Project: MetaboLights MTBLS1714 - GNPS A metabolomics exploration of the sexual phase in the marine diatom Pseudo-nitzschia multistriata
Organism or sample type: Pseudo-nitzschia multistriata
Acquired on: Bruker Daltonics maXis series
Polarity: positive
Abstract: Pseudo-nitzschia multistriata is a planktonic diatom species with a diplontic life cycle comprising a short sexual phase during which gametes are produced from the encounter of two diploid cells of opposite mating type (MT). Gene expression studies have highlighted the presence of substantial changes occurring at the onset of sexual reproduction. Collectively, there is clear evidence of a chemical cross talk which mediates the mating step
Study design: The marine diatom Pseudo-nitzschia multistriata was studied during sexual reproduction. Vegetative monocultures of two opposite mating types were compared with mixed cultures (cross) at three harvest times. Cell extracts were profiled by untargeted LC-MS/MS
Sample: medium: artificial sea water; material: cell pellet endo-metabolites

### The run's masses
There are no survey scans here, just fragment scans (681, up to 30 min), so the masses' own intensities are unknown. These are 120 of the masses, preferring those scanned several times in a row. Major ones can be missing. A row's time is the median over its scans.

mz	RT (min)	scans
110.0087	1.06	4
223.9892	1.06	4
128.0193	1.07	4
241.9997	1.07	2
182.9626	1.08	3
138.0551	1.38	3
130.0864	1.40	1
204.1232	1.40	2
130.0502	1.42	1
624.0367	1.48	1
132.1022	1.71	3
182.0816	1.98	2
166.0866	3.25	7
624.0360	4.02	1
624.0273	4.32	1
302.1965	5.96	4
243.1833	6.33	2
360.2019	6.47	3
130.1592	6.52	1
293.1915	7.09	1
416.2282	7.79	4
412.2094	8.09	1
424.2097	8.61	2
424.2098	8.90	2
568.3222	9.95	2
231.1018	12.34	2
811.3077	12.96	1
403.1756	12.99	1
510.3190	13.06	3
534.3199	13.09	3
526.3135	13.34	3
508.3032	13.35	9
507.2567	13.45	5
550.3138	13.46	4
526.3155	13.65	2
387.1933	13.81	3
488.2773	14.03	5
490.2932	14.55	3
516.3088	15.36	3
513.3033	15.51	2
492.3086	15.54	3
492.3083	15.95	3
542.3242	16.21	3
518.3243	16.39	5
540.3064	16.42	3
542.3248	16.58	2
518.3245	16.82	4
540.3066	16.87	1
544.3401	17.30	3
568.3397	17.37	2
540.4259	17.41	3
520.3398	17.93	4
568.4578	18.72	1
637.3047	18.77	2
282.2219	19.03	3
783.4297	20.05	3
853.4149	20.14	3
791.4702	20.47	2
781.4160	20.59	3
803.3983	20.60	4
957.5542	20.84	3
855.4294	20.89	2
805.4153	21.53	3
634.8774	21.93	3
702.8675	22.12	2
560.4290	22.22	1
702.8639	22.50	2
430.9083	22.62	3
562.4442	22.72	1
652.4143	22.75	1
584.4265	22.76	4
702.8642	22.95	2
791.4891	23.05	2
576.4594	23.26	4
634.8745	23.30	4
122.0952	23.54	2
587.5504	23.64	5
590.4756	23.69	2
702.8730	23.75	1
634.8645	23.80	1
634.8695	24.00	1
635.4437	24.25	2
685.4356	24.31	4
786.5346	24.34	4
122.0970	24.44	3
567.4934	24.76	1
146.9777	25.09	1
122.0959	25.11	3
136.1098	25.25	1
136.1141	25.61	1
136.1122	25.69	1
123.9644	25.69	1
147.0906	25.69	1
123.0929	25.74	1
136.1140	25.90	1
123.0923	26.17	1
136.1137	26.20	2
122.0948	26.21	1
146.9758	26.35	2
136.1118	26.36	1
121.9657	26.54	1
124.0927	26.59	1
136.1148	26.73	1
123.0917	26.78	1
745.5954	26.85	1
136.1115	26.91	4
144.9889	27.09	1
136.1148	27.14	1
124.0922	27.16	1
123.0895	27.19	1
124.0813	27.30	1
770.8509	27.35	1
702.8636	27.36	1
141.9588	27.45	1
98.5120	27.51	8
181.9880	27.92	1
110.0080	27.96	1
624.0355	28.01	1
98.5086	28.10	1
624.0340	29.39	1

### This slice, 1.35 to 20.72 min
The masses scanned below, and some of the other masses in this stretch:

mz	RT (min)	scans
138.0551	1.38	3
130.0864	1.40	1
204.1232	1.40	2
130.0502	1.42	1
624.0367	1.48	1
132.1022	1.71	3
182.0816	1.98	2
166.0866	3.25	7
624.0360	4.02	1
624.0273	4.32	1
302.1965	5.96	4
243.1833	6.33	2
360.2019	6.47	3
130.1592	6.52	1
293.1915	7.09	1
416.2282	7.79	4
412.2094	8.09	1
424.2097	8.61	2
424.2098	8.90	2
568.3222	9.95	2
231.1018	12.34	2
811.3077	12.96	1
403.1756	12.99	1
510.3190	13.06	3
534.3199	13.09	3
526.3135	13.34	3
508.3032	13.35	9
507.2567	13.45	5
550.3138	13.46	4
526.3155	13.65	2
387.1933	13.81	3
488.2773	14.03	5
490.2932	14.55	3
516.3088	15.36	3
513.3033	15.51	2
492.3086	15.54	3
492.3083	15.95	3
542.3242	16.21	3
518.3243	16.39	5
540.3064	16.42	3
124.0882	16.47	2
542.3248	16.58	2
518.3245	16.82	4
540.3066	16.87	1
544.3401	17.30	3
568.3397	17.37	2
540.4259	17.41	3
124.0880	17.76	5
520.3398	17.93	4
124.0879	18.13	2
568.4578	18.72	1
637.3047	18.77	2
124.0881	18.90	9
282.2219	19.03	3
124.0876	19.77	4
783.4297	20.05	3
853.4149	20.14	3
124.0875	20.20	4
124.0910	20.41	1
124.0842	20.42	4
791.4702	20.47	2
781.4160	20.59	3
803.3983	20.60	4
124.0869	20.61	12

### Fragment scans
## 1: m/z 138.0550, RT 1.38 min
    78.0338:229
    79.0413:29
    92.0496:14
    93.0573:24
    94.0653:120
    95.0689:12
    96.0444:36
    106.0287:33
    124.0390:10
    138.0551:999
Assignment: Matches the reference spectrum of Homarine. Formula C7H7NO2, ion [M+H]+, structure C[n+]1ccccc1C(=O)[O-]. Class: Organoheterocyclic compounds > Pyridines and derivatives.

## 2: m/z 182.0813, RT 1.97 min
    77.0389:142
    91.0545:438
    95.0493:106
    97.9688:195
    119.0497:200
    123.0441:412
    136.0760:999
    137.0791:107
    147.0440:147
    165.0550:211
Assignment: [M+H]+ of Tyrosine (C9H11NO3); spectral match. NC(Cc1ccc(O)cc1)C(=O)O. Class: Organic acids and derivatives > Carboxylic acids and derivatives.

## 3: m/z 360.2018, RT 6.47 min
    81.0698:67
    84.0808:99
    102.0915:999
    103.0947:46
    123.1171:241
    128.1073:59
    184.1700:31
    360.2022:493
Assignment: The ion is C17H30NO7+. Confidence 0.97.

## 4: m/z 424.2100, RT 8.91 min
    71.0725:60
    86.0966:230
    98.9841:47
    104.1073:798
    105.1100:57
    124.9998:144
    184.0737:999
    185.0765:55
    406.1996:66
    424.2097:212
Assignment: C18H35NO8P+; most likely C18H34NO8P as [M+H]+. No structure assigned. Confidence 0.92. Likely class: Glycerophospholipids.

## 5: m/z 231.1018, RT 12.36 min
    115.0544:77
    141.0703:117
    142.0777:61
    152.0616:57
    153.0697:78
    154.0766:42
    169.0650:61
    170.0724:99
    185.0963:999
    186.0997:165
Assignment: C14H15O3+; most likely C14H14O3 as [M+H]+. No structure assigned. Confidence 1.00. Likely class: Naphthalenes.

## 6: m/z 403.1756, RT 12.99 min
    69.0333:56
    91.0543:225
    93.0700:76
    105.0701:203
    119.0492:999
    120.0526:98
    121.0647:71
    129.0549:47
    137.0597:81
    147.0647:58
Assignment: C22H27O7+; most likely C22H26O7 as [M+H]+. No structure assigned. Confidence 0.96. Likely class: Benzene and substituted derivatives.
Possible structures for C22H26O7 [M+H]+ (probability): Cc1ccc(C2OC3COC(c4ccc(CO)cc4)OC3C(C(O)CO)O2)cc1 (in silico), p=6% | Cc1ccc(C2OCC3OC(c4ccc(CO)cc4)OC(C(O)CO)C3O2)cc1 (in silico), p=4% | Cc1ccc(C(=O)OCC(O)C(O)C(O)C2COC(c3ccc(C)cc3)O2)cc1 (in silico), p=4% | other, p=86%

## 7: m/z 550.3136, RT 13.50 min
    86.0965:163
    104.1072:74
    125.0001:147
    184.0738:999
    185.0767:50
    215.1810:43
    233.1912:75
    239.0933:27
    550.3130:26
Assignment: The ion is C26H49NO9P+. Confidence 0.92. Likely class: Glycerophospholipids.

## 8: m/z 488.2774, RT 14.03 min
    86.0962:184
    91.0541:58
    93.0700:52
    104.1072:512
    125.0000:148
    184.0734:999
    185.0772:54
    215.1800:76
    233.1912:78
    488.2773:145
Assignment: Level 3: LPC 16:4 | C24H42NO7P | [M+H]+.

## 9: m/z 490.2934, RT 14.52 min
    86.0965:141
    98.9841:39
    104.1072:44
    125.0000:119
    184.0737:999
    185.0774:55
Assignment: [M+H]+ of LPC 16:3, C24H44NO7P (rule-based lipid annotation).

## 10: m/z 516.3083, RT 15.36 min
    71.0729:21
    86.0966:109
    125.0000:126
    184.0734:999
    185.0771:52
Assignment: Lipid LPC 18:4 (C26H46NO7P, [M+H]+); chains and positions are not fixed. Confidence 0.94.

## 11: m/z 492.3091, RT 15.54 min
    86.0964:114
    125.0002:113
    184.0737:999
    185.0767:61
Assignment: The ion is C24H47NO7P+. Confidence 0.99. Likely class: Glycerophospholipids.

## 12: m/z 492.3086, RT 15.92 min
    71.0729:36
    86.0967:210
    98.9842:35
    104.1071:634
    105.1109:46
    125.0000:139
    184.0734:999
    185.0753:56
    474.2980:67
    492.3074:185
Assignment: Lipid: LPC 16:2 (C24H46NO7P, [M+H]+).

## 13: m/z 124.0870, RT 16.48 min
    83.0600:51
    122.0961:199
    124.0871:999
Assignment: Best ion formula, uncertain: C6H10N3+.

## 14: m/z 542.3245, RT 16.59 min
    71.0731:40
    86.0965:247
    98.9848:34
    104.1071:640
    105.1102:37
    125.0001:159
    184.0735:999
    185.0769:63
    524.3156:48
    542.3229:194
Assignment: lysophosphatidylcholine; LPC 20:5; C28H48NO7P; [M+H]+. Double-bond position and branching are not determined.

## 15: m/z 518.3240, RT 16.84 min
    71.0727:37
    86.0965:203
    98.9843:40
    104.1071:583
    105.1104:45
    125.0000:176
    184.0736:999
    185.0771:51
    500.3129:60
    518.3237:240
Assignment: Lipid: LPC 18:3 (C26H48NO7P, [M+H]+).

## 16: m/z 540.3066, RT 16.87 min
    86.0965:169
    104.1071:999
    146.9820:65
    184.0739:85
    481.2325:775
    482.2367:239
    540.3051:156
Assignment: Comes out with scan 15, and the two masses fit one molecule, C26H48NO7P, as [M+H]+ there and [M+Na]+ here. So this ion is probably C26H48NNaO7P+.

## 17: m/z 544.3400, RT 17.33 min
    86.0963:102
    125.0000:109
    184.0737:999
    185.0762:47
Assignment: Tentatively the lipid LPC 20:4 (C28H50NO7P, [M+H]+). Confidence 0.53.

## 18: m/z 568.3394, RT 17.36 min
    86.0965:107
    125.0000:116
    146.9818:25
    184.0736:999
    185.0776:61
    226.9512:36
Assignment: Probably LPC 22:6, C30H50NO7P, as [M+H]+. Confidence 0.84.

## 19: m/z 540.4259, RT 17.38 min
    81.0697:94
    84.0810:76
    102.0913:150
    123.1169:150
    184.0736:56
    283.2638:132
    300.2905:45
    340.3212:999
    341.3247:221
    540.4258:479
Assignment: C31H58NO6+; most likely C31H57NO6 as [M+H]+. No structure assigned. Confidence 0.81. Likely class: Fatty Acyls.
Possible structures for C31H57NO6 [M+H]+ (probability): CCCCCCCCCCCCCCCC(=O)OCCN1C(C)(C)CC(OC(=O)CCC(=O)O)CC1(C)C (in silico), p=23% | other, p=77%

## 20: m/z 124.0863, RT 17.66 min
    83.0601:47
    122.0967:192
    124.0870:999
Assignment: Best ion formula, uncertain: C6H10N3+.

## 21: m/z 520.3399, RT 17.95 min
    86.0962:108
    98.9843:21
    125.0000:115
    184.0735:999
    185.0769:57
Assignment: Probably LPC 18:2, C26H50NO7P, as [M+H]+. Confidence 0.84.

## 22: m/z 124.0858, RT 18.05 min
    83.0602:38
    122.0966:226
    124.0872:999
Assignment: C6H10N3+; most likely C6H9N3 as [M+H]+. No structure assigned.

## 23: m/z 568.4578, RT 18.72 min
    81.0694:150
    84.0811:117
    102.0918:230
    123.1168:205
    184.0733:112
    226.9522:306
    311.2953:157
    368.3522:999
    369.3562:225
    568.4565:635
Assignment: C33H62NO6+; most likely C33H61NO6 as [M+H]+. No structure assigned. Confidence 0.86. Likely class: Fatty Acyls. This scan alone may not settle the call.
Possible structures for C33H61NO6 [M+H]+ (probability): CCCCCCCCCCCCCCCCCC(=O)OCCN1C(C)(C)CC(OC(=O)CCC(=O)O)CC1(C)C (in silico), p=18% | other, p=82%

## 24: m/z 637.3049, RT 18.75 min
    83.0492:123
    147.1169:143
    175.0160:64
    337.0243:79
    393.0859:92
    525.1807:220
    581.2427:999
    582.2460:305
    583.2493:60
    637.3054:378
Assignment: Precursor loses C4H8 to 581.2427. Best ion formula, uncertain: C33H51O8P2+. Confidence 0.70.
Possible structures for C33H50O8P2 [M+H]+ (probability): CC(C)(C)c1ccc(OP2(=O)OCC3(CO2)COP(=O)(Oc2ccc(C(C)(C)C)cc2C(C)(C)C)OC3)c(C(C)(C)C)c1, p=48% | other, p=52%

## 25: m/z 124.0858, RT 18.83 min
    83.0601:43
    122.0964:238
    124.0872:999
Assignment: C6H10N3+; most likely C6H9N3 as [M+H]+. No structure assigned.

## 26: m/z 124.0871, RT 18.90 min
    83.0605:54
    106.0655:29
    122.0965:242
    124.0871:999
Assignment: Best ion formula, uncertain: C6H10N3+.

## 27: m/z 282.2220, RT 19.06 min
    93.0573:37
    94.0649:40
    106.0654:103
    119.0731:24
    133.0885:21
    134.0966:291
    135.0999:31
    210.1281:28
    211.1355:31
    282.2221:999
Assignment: [M+H]+ of C20H27N; best candidate, uncertain: N-phenyl-4-(2,4,4-trimethylpentan-2-yl)aniline, CC(C)(C)CC(C)(C)c1ccc(Nc2ccccc2)cc1. Confidence 0.55. Likely class: Benzene and substituted derivatives.
Possible structures for C20H27N [M+H]+ (probability): N-phenyl-4-(2,4,4-trimethylpentan-2-yl)aniline, CC(C)(C)CC(C)(C)c1ccc(Nc2ccccc2)cc1, p=55% | DBDPA, CC(C)(C)c1ccc(Nc2ccc(C(C)(C)C)cc2)cc1, p=10% | 4-(2-methylheptan-2-yl)-N-phenylaniline, CCCCCC(C)(C)c1ccc(Nc2ccccc2)cc1, p=6% | other, p=29%

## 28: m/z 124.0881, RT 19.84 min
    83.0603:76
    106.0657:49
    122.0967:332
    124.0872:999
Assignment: C6H10N3+; most likely C6H9N3 as [M+H]+. No structure assigned.

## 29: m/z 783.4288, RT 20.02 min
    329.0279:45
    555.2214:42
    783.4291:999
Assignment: Best ion formula, uncertain: C42H64NaO12+. Confidence 0.54.

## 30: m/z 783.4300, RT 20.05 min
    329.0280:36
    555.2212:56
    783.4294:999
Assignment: Best ion formula, uncertain: C42H64NaO12+. Confidence 0.54.

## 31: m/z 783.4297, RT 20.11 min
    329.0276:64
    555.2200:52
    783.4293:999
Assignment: Best ion formula, uncertain: C42H64NaO12+. Confidence 0.54.

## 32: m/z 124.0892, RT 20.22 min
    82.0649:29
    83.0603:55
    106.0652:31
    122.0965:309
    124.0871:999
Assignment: Best ion formula, uncertain: C6H10N3+.

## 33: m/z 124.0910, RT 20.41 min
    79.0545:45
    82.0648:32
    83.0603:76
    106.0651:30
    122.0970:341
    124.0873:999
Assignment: Not annotated.

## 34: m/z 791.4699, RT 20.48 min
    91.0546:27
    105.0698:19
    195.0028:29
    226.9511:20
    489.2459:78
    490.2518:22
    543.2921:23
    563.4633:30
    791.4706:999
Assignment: Low-mass fragments fit 105.0698 C8H9+, 91.0546 C7H7+.

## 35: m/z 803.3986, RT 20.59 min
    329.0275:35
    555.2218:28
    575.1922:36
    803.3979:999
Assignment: Best ion formula, uncertain: C44H60NaO12+. Confidence 0.82.

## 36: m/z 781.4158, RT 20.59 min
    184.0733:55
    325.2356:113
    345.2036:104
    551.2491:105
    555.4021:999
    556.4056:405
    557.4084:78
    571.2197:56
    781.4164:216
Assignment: Best ion formula, uncertain: C44H61O12+. Another ion of the same compound would help confirm this. Confidence 0.81.

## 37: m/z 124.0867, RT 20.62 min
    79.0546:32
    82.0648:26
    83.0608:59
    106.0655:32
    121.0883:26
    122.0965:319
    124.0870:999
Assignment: Best ion formula, uncertain: C6H10N3+.

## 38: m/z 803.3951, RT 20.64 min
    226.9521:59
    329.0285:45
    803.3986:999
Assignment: Best ion formula, uncertain: C44H60NaO12+. This scan alone may not settle the call.

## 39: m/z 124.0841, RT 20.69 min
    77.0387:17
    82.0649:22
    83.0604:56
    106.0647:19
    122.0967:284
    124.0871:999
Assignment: No annotation.

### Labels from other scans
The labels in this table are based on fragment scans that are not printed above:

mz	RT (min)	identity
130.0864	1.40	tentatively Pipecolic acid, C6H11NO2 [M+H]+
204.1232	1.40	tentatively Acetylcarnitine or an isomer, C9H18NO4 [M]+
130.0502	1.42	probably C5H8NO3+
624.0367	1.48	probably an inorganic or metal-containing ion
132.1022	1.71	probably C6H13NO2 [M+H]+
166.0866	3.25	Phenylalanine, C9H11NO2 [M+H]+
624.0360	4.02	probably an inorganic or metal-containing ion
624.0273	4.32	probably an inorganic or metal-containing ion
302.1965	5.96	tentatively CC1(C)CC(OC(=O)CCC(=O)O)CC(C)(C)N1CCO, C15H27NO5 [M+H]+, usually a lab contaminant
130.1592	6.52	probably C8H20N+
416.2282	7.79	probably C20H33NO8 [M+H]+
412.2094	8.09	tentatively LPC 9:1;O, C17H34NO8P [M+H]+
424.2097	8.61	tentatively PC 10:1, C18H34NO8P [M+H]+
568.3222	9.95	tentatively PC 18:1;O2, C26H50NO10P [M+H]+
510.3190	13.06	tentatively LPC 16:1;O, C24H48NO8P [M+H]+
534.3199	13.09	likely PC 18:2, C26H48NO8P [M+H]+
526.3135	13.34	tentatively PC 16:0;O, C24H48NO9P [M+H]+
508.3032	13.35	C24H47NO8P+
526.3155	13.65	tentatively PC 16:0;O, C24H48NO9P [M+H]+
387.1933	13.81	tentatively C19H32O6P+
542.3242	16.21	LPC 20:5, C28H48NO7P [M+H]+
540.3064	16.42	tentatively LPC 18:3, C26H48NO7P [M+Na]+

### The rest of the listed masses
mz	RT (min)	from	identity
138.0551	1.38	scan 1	putatively Homarine, C7H7NO2 [M+H]+
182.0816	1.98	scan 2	putatively Tyrosine, C9H11NO3 [M+H]+
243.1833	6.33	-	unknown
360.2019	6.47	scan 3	C17H30NO7+
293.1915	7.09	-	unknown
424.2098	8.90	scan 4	probably C18H34NO8P [M+H]+
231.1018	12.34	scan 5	probably C14H14O3 [M+H]+
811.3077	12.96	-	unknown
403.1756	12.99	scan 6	probably C22H26O7 [M+H]+
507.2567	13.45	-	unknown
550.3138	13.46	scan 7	C26H49NO9P+
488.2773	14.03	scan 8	LPC 16:4, C24H42NO7P [M+H]+
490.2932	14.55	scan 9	LPC 16:3, C24H44NO7P [M+H]+
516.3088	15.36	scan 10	LPC 18:4, C26H46NO7P [M+H]+
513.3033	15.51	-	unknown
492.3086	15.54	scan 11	C24H47NO7P+
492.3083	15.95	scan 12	LPC 16:2, C24H46NO7P [M+H]+
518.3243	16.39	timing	probably [M+H]+ of the molecule that gives 540.3064 (tentatively LPC 18:3)
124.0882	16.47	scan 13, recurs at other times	tentatively C6H10N3+ (perhaps background, or a peak's tail)
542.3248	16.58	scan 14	LPC 20:5, C28H48NO7P [M+H]+
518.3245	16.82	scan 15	LPC 18:3, C26H48NO7P [M+H]+
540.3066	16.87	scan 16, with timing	probably [M+Na]+ of the molecule that gives 518.3245 (LPC 18:3)
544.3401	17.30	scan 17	tentatively LPC 20:4, C28H50NO7P [M+H]+
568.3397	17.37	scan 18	likely LPC 22:6, C30H50NO7P [M+H]+
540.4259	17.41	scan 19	probably C31H57NO6 [M+H]+
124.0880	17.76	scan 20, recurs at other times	tentatively C6H10N3+ (perhaps background, or a peak's tail)
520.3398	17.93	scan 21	likely LPC 18:2, C26H50NO7P [M+H]+
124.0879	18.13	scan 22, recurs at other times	probably C6H9N3 [M+H]+ (perhaps background, or a peak's tail)
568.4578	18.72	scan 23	probably C33H61NO6 [M+H]+
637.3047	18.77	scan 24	tentatively C33H51O8P2+
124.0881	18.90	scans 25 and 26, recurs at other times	probably C6H9N3 [M+H]+ (perhaps background, or a peak's tail)
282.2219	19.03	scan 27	tentatively N-phenyl-4-(2,4,4-trimethylpentan-2-yl)aniline, C20H27N [M+H]+, usually a lab contaminant
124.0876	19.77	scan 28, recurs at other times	probably C6H9N3 [M+H]+ (perhaps background, or a peak's tail)
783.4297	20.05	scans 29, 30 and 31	tentatively C42H64NaO12+
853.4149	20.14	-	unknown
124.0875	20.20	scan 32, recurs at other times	tentatively C6H10N3+ (perhaps background, or a peak's tail)
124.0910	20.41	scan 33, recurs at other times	unknown (perhaps background, or a peak's tail)
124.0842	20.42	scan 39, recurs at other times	unknown (perhaps background, or a peak's tail)
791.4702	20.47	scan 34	unknown
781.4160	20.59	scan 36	tentatively C44H61O12+
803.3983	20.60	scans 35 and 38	tentatively C44H60NaO12+
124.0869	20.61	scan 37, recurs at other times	tentatively C6H10N3+ (perhaps background, or a peak's tail)

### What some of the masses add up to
- At 16.42 min, 2 masses probably come from one molecule, tentatively LPC 18:3 (C26H48NO7P): 540.3064 [M+Na]+ and 518.3243 [M+H]+.
- At 16.82 min, 2 masses probably come from one molecule, LPC 18:3 (C26H48NO7P): 518.3245 [M+H]+ and 540.3066 [M+Na]+.